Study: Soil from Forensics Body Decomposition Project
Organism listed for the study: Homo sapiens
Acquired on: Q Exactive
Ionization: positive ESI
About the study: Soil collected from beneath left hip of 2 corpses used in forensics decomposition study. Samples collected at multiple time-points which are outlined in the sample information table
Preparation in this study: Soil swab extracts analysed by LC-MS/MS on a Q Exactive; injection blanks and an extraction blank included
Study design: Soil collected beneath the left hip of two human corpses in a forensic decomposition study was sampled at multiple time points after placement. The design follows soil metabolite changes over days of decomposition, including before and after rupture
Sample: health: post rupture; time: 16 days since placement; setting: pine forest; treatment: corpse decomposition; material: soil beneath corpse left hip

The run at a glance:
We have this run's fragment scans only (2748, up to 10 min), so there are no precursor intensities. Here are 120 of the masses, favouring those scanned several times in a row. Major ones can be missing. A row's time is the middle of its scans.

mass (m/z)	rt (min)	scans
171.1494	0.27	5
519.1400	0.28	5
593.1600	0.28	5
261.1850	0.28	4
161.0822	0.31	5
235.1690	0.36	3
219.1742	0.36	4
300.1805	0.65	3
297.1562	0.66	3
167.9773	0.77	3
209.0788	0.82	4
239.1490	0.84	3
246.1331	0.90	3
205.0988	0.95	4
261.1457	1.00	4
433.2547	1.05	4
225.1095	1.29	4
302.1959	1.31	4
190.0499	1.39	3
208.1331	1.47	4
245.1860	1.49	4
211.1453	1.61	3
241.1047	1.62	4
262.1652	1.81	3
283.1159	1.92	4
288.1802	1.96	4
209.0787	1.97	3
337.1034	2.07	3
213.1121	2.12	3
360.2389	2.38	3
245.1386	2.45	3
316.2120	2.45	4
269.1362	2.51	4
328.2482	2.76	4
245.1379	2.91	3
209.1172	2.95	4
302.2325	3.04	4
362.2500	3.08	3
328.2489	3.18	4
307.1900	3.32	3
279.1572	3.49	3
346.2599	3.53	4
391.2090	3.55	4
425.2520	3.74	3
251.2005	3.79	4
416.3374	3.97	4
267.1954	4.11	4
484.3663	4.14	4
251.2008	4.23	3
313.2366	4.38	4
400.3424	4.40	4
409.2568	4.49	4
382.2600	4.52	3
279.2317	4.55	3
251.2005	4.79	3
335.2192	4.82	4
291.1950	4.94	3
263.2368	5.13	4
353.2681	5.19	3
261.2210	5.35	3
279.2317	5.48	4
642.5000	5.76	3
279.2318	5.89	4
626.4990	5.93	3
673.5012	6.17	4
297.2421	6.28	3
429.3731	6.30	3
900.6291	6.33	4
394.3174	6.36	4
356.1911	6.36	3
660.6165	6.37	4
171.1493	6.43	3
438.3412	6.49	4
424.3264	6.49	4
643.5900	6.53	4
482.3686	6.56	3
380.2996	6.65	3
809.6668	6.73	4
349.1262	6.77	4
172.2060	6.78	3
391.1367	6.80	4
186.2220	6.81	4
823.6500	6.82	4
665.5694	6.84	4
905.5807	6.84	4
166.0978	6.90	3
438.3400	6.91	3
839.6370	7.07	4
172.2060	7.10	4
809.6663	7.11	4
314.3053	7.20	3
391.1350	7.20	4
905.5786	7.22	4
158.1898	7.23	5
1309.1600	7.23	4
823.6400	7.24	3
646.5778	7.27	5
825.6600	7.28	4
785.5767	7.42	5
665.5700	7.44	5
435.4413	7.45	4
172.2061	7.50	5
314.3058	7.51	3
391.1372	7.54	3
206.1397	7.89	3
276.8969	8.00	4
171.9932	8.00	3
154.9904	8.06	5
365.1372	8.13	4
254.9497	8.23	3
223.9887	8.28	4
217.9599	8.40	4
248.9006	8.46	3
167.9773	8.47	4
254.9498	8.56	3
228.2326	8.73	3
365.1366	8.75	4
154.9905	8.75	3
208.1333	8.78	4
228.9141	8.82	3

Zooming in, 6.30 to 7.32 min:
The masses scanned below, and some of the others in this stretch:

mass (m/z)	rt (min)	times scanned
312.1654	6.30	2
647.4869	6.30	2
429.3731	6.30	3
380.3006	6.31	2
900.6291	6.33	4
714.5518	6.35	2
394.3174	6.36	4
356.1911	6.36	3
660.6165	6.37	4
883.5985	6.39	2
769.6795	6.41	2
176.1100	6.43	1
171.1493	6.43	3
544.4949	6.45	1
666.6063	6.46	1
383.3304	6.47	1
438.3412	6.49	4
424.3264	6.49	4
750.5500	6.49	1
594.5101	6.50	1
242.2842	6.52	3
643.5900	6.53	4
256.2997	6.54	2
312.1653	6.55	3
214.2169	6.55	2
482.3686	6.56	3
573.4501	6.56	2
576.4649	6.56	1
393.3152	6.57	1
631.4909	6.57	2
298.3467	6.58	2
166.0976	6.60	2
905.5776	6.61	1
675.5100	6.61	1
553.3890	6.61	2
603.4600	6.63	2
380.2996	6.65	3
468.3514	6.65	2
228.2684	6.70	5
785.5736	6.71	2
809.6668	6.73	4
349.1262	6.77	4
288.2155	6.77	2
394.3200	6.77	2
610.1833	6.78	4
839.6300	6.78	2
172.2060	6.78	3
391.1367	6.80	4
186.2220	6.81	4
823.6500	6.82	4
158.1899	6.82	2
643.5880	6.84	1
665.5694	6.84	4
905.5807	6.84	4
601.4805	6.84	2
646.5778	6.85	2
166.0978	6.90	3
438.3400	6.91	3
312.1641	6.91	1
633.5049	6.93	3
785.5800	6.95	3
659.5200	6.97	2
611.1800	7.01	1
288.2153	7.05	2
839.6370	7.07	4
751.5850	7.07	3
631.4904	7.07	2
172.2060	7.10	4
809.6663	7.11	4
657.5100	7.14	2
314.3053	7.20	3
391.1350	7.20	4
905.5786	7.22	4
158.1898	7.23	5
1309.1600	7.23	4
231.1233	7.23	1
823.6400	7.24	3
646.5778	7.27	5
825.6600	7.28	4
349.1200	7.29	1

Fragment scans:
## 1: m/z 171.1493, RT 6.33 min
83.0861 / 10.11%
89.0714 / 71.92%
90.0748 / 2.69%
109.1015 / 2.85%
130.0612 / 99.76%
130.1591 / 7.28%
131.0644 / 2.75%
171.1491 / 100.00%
Likely formula C9H18N2O ([M+H]+, ion C9H19N2O+).

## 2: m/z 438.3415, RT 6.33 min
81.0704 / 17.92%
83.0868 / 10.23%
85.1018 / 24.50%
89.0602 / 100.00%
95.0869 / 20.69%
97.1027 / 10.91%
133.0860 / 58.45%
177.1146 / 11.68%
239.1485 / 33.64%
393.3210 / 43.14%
Precursor loses CH3NO to 393.3210. Candidate ion formulas, none certain: C22H48NO7+ 0.68. Top candidate: [M+NH4]+ of C22H44O7. Under C22H48NO7+: assigned ions: 393.3210 C21H45O6+, 239.1485 C10H23O6+, 89.0602 C4H9O2+, 85.1018 C6H13+, 81.0704 C6H9+.

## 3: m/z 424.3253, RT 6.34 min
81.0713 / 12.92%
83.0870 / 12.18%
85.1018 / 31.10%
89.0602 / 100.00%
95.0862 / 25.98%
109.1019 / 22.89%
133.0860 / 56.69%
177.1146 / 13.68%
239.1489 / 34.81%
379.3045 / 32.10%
Precursor loses CH3NO to 379.3045. Small ions: 109.1019 C8H13+, 95.0862 C7H11+, 89.0602 C4H9O2+, 85.1018 C6H13+. Often a marker: 89.0602 (polyethylene glycol unit); isomers are possible. Candidate ion formulas, none certain: C21H46NO7+ 0.17.

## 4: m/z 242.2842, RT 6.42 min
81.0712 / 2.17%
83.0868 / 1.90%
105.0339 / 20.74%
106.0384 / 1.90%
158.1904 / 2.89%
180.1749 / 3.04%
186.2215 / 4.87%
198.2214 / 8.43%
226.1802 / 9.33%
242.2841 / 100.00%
Composition C16H36N+; not identified further. A better scan would help confirm this.

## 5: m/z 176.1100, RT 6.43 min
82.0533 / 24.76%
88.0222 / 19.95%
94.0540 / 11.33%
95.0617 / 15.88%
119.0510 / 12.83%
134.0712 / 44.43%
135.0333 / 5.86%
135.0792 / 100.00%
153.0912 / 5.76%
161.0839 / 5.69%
Not annotated.

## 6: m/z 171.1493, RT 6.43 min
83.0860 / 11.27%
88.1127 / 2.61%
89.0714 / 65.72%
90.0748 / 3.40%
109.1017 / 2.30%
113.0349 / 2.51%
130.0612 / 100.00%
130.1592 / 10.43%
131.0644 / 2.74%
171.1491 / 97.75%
Likely formula C9H18N2O ([M+H]+, ion C9H19N2O+).

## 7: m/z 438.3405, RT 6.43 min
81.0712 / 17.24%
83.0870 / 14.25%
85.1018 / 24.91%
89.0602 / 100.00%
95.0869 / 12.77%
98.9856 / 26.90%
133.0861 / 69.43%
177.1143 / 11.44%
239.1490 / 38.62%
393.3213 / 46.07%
Tentative composition C22H48NO7+. This spectrum alone may not be enough to confirm it. (p = 0.62).
Ranked candidates for C22H44O7 [M+NH4]+:
  CCCCCCCCCCCC(=O)OCCOCCOCCOCCOCCO: 0.21
  not listed: 0.79
Annotated peaks:
  85.1018: C6H13+
  89.0602: C4H9O2+
  177.1143: C11H15NO+•
  239.1490: C10H23O6+
  393.3213: C21H45O6+

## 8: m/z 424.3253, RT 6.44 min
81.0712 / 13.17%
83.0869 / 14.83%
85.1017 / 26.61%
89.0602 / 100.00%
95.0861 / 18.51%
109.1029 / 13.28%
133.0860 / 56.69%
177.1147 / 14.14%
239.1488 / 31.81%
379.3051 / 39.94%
Tentative composition C21H46NO7+. (p = 0.58).
Ranked candidates for C21H42O7 [M+NH4]+:
  CCCCCCCCCCOCCOCCOCCOCCOCCOC=O (in silico): 0.13
  not listed: 0.87
Annotated peaks:
  85.1017: C6H13+
  89.0602: C4H9O2+
  95.0861: C7H11+
  177.1147: C11H15NO+•
  239.1488: C10H23O6+
  379.3051: C20H43O6+

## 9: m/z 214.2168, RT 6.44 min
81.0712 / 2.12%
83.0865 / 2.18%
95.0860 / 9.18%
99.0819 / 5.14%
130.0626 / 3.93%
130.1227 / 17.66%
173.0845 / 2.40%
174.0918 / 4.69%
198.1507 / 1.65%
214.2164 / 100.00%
Likely formula C13H27NO ([M+H]+, ion C13H28NO+). (p = 0.77).
Annotated peaks:
  83.0865: C6H11+
  95.0860: C7H11+
  130.1227: C7H16NO+
  214.2164: C13H28NO+ precursor

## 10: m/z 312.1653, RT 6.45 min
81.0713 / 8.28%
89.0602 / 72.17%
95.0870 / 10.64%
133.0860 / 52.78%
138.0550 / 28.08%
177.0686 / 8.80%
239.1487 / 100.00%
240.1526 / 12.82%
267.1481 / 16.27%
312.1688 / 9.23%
Tentative composition C12H26NO8+. This spectrum alone may not be enough to confirm it. (p = 0.55).
Annotated peaks:
  89.0602: C4H9O2+
  239.1487: C10H23O6+
  312.1688: C12H26NO8+ precursor

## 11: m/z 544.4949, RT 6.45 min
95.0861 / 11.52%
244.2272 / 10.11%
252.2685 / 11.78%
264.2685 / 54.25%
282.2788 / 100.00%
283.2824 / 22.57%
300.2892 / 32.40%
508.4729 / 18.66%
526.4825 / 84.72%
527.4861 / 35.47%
Tentatively the lipid Cer 32:0;O4 (C32H65NO5, [M+H]+). (p = 0.56).
Annotated peaks:
  95.0861: C7H11+
  244.2272: C14H30NO2+
  252.2685: C17H34N+
  264.2685: C18H34N+
  282.2788: C18H36NO+
  300.2892: C18H38NO2+
  508.4729: C32H62NO3+
  526.4825: C32H64NO4+

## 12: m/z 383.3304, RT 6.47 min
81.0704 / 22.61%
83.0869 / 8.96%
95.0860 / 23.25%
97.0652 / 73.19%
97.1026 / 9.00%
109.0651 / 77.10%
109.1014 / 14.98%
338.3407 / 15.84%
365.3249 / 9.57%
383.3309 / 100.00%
Tentative composition C27H43O+. Another ion of the same compound would help confirm this. (p = 0.74).
Annotated peaks:
  81.0704: C6H9+
  95.0860: C7H11+
  97.0652: C6H9O+
  109.0651: C7H9O+
  109.1014: C8H13+
  383.3309: C27H43O+ precursor

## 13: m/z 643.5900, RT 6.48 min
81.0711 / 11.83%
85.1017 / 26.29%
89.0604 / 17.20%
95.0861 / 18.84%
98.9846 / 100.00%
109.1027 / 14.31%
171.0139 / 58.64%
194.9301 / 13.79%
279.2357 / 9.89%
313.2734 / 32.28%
Small ions: 95.0861 C7H11+, 89.0604 C4H9O2+, 85.1017 C6H13+. Often a marker: 89.0604 (polyethylene glycol unit); isomers are possible.

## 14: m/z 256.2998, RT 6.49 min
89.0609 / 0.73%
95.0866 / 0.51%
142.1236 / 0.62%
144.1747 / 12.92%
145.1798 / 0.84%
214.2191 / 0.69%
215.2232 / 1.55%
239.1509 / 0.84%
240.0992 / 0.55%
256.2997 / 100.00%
Composition C17H38N+; not identified further. (p = 0.95). Likely class: Organonitrogen compounds. A better scan would help confirm this.
Annotated peaks:
  144.1747: C9H22N+
  256.2997: C17H38N+ precursor

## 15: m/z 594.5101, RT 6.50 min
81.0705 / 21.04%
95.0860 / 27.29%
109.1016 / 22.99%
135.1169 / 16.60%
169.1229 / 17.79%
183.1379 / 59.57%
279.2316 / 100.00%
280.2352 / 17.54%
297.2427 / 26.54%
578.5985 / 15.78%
Likely formula C36H64O5 ([M+NH4]+, ion C36H68NO5+). (p = 0.80).
Annotated peaks:
  81.0705: C6H9+
  95.0860: C7H11+
  109.1016: C8H13+
  169.1229: C10H17O2+
  183.1379: C11H19O2+
  279.2316: C18H31O2+
  297.2427: C18H33O3+

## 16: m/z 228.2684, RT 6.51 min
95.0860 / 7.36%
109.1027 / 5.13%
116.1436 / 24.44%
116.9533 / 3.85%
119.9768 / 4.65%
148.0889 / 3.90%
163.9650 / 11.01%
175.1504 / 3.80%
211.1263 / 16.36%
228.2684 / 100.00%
Tentative composition C15H34N+.

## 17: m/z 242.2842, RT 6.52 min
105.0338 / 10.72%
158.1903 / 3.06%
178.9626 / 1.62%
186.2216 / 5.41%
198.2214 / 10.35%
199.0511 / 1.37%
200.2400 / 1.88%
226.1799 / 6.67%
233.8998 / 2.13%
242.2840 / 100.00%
Composition C16H36N+; not identified further. A better scan would help confirm this.

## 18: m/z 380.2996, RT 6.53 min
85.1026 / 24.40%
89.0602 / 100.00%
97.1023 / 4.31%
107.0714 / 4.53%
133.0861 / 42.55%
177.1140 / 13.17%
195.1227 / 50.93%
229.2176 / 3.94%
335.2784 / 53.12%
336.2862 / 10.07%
Likely formula C19H38O6 ([M+NH4]+, ion C19H42NO6+). A better scan would help confirm this. (p = 0.72).
Annotated peaks:
  89.0602: C4H9O2+
  107.0714: C4H11O3+
  195.1227: C8H19O5+
  335.2784: C18H39O5+

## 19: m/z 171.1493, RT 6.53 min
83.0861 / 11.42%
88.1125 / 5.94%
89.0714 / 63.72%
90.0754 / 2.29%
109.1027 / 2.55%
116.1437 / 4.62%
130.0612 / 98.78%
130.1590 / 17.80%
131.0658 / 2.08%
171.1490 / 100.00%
Tentative composition C9H19N2O+.

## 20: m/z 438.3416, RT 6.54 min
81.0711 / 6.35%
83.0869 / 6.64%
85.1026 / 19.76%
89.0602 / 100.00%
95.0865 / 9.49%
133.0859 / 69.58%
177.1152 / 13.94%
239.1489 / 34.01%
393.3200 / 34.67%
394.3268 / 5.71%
Precursor loses CH3NO to 393.3200. Small ions: 89.0602 C4H9O2+. Often a marker: 89.0602 (polyethylene glycol unit); isomers are possible.

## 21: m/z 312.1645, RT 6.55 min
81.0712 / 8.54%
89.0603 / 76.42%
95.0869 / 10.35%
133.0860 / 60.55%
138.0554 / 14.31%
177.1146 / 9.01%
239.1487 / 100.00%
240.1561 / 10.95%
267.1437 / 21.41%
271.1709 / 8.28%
Precursor loses CH3NO to 267.1437. Candidate ion formulas, none certain: C12H26NO8+ 0.59. Top candidate: [M+NH4]+ of C12H22O8. Under C12H26NO8+: assigned product ions: 267.1437 C11H23O7+, 239.1487 C10H23O6+, 89.0603 C4H9O2+.

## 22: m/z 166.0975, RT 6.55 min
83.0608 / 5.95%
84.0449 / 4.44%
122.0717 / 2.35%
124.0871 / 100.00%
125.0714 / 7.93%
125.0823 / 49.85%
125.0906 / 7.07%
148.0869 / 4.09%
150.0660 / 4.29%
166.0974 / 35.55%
Likely formula C8H11N3O ([M+H]+, ion C8H12N3O+). (p = 0.90).
Ranked candidates for C8H11N3O [M+H]+:
  N-(2,5-dimethylpyrimidin-4-yl)acetamide, CC(=O)Nc1nc(C)ncc1C (in silico): 0.09
  CC(=O)Nc1cnc(C)nc1C (in silico): 0.04
  CC(=O)Nc1nc(C)cnc1C (in silico): 0.04
  not listed: 0.83
Annotated peaks:
  83.0608: C4H7N2+
  84.0449: C4H6NO+
  124.0871: C6H10N3+
  125.0714: C6H9N2O+
  148.0869: C8H10N3+
  150.0660: C7H8N3O+
  166.0974: C8H12N3O+ precursor

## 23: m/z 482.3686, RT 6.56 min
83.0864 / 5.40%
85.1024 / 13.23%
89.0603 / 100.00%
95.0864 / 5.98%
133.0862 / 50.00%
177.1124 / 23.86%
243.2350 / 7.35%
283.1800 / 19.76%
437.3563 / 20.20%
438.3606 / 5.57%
Tentative composition C24H52NO8+. A better scan would help confirm this. (p = 0.72).
Ranked candidates for C24H48O8 [M+NH4]+:
  CCCCCCCCCCCC(=O)OCCOCCOCCOCCOCCOCCO: 0.22
  not listed: 0.78
Annotated peaks:
  83.0864: C6H11+
  89.0603: C4H9O2+
  95.0864: C7H11+
  177.1124: C8H17O4+

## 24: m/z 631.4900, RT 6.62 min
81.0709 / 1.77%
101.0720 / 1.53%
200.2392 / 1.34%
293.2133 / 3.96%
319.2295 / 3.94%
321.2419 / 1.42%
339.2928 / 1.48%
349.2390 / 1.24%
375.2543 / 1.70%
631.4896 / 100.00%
Tentative composition C37H68NaO6+.

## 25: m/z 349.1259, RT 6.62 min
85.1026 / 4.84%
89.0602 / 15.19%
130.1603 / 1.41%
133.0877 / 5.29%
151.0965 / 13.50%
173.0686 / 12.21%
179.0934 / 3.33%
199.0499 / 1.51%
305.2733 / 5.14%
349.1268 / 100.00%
Small ions: 151.0965 C6H15O4+, 89.0602 C4H9O2+. Often a marker: 89.0602 (polyethylene glycol unit); isomers are possible.

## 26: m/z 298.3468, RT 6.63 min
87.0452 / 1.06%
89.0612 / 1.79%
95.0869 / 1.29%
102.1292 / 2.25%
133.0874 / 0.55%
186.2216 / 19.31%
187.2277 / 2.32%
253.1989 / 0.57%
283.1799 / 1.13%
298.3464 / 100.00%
Composition C20H44N+; not identified further. A better scan would help confirm this. (p = 0.96).
Annotated peaks:
  186.2216: C12H28N+
  298.3464: C20H44N+ precursor

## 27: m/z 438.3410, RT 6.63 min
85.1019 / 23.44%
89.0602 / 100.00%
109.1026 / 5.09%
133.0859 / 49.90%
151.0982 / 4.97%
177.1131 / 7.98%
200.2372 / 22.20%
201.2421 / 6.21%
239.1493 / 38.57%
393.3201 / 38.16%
Precursor loses CH3NO to 393.3201. Small ions: 89.0602 C4H9O2+, 85.1019 C6H13+. Often a marker: 89.0602 (polyethylene glycol unit); isomers are possible. Candidate ion formulas, none certain: C22H48NO7+ 0.13.

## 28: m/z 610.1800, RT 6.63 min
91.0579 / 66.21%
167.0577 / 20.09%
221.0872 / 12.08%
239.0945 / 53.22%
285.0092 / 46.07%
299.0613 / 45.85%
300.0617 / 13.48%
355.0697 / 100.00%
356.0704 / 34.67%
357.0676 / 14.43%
Likely siloxane background ion. (p = 0.95)

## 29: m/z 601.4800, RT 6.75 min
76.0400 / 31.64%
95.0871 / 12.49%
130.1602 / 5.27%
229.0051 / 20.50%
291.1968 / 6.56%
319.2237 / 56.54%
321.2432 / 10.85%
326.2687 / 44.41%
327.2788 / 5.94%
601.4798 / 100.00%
Small ions: 76.0400 C2H6NO2+.

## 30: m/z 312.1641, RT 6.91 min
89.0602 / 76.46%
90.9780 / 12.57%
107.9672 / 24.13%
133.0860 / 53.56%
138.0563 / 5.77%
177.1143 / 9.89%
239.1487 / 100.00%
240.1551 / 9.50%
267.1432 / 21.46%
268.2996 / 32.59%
Precursor loses CH3NO to 267.1432. Small ions: 89.0602 C4H9O2+. Often a marker: 89.0602 (polyethylene glycol unit); isomers are possible. Candidate ion formulas, none certain: C12H26NO8+ 0.16.

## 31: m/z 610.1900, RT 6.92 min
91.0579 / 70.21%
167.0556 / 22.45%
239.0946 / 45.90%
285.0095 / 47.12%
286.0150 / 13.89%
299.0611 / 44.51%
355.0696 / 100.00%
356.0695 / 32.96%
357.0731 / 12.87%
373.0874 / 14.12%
Likely siloxane background ion. (p = 0.95)

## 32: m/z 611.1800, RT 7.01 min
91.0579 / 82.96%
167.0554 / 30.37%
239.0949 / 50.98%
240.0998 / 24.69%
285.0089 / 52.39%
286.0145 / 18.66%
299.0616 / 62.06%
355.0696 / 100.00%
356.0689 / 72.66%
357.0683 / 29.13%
Likely siloxane background ion. (p = 0.95)

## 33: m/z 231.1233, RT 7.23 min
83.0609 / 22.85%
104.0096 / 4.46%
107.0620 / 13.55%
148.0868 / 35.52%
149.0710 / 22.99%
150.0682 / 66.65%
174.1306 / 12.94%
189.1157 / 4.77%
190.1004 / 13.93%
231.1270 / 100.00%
Small ions: 148.0868 C8H10N3+, 83.0609 C4H7N2+.

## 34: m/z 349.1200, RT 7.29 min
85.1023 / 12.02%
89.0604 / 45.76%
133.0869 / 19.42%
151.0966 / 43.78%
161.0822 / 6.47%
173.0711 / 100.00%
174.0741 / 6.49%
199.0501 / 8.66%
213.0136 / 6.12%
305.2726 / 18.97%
Small ions: 151.0966 C6H15O4+, 89.0604 C4H9O2+. Often a marker: 89.0604 (polyethylene glycol unit); isomers are possible.

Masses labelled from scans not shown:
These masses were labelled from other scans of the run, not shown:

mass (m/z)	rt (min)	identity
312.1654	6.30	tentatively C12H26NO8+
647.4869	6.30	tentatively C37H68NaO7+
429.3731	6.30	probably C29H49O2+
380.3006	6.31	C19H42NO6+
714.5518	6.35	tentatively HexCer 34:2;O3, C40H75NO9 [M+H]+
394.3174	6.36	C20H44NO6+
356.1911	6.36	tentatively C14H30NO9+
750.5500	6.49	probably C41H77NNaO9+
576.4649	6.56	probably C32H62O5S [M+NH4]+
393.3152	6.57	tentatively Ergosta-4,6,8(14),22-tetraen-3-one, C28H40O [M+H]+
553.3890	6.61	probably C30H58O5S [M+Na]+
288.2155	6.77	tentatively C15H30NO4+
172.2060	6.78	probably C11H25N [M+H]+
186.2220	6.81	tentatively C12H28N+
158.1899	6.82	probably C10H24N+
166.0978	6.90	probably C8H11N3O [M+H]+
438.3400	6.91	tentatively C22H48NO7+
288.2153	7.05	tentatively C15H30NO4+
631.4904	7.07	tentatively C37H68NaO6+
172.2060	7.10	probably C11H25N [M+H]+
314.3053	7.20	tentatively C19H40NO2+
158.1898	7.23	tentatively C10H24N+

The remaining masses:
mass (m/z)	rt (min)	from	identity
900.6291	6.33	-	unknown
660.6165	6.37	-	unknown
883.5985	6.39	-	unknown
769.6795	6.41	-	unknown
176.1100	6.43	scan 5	unknown
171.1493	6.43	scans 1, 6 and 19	probably C9H18N2O [M+H]+
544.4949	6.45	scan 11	tentatively Cer 32:0;O4, C32H65NO5 [M+H]+
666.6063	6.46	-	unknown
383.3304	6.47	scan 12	tentatively C27H43O+
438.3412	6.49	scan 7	tentatively C22H48NO7+
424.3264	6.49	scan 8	tentatively C21H46NO7+
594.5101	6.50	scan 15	probably C36H64O5 [M+NH4]+
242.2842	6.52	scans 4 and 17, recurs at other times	probably C16H36N+ (perhaps background, or a peak's tail)
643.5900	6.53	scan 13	unknown
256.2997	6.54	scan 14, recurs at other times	probably C17H38N+ (perhaps background, or a peak's tail)
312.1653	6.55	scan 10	tentatively C12H26NO8+
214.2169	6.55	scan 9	probably C13H27NO [M+H]+
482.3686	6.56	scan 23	tentatively C24H52NO8+
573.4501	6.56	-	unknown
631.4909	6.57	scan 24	tentatively C37H68NaO6+
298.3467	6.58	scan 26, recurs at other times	probably C20H44N+ (perhaps background, or a peak's tail)
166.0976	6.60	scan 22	probably C8H11N3O [M+H]+
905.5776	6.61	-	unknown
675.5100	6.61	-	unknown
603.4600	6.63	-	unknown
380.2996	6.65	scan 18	probably C19H38O6 [M+NH4]+
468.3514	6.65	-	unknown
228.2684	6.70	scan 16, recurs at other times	tentatively C15H34N+ (perhaps background, or a peak's tail)
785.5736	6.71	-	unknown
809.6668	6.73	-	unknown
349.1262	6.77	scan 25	unknown
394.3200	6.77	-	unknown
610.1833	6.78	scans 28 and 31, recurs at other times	probably a siloxane background ion (perhaps background, or a peak's tail)
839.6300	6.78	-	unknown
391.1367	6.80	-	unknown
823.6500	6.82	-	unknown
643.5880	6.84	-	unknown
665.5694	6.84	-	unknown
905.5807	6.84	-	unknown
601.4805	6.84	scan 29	unknown
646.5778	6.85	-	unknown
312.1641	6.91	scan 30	unknown
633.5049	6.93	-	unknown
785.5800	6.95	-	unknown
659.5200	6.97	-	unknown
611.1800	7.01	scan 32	probably a siloxane background ion
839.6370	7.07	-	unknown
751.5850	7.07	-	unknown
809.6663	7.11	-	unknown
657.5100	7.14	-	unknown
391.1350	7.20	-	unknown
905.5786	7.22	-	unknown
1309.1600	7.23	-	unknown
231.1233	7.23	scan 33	unknown
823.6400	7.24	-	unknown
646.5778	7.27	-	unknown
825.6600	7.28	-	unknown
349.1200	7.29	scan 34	unknown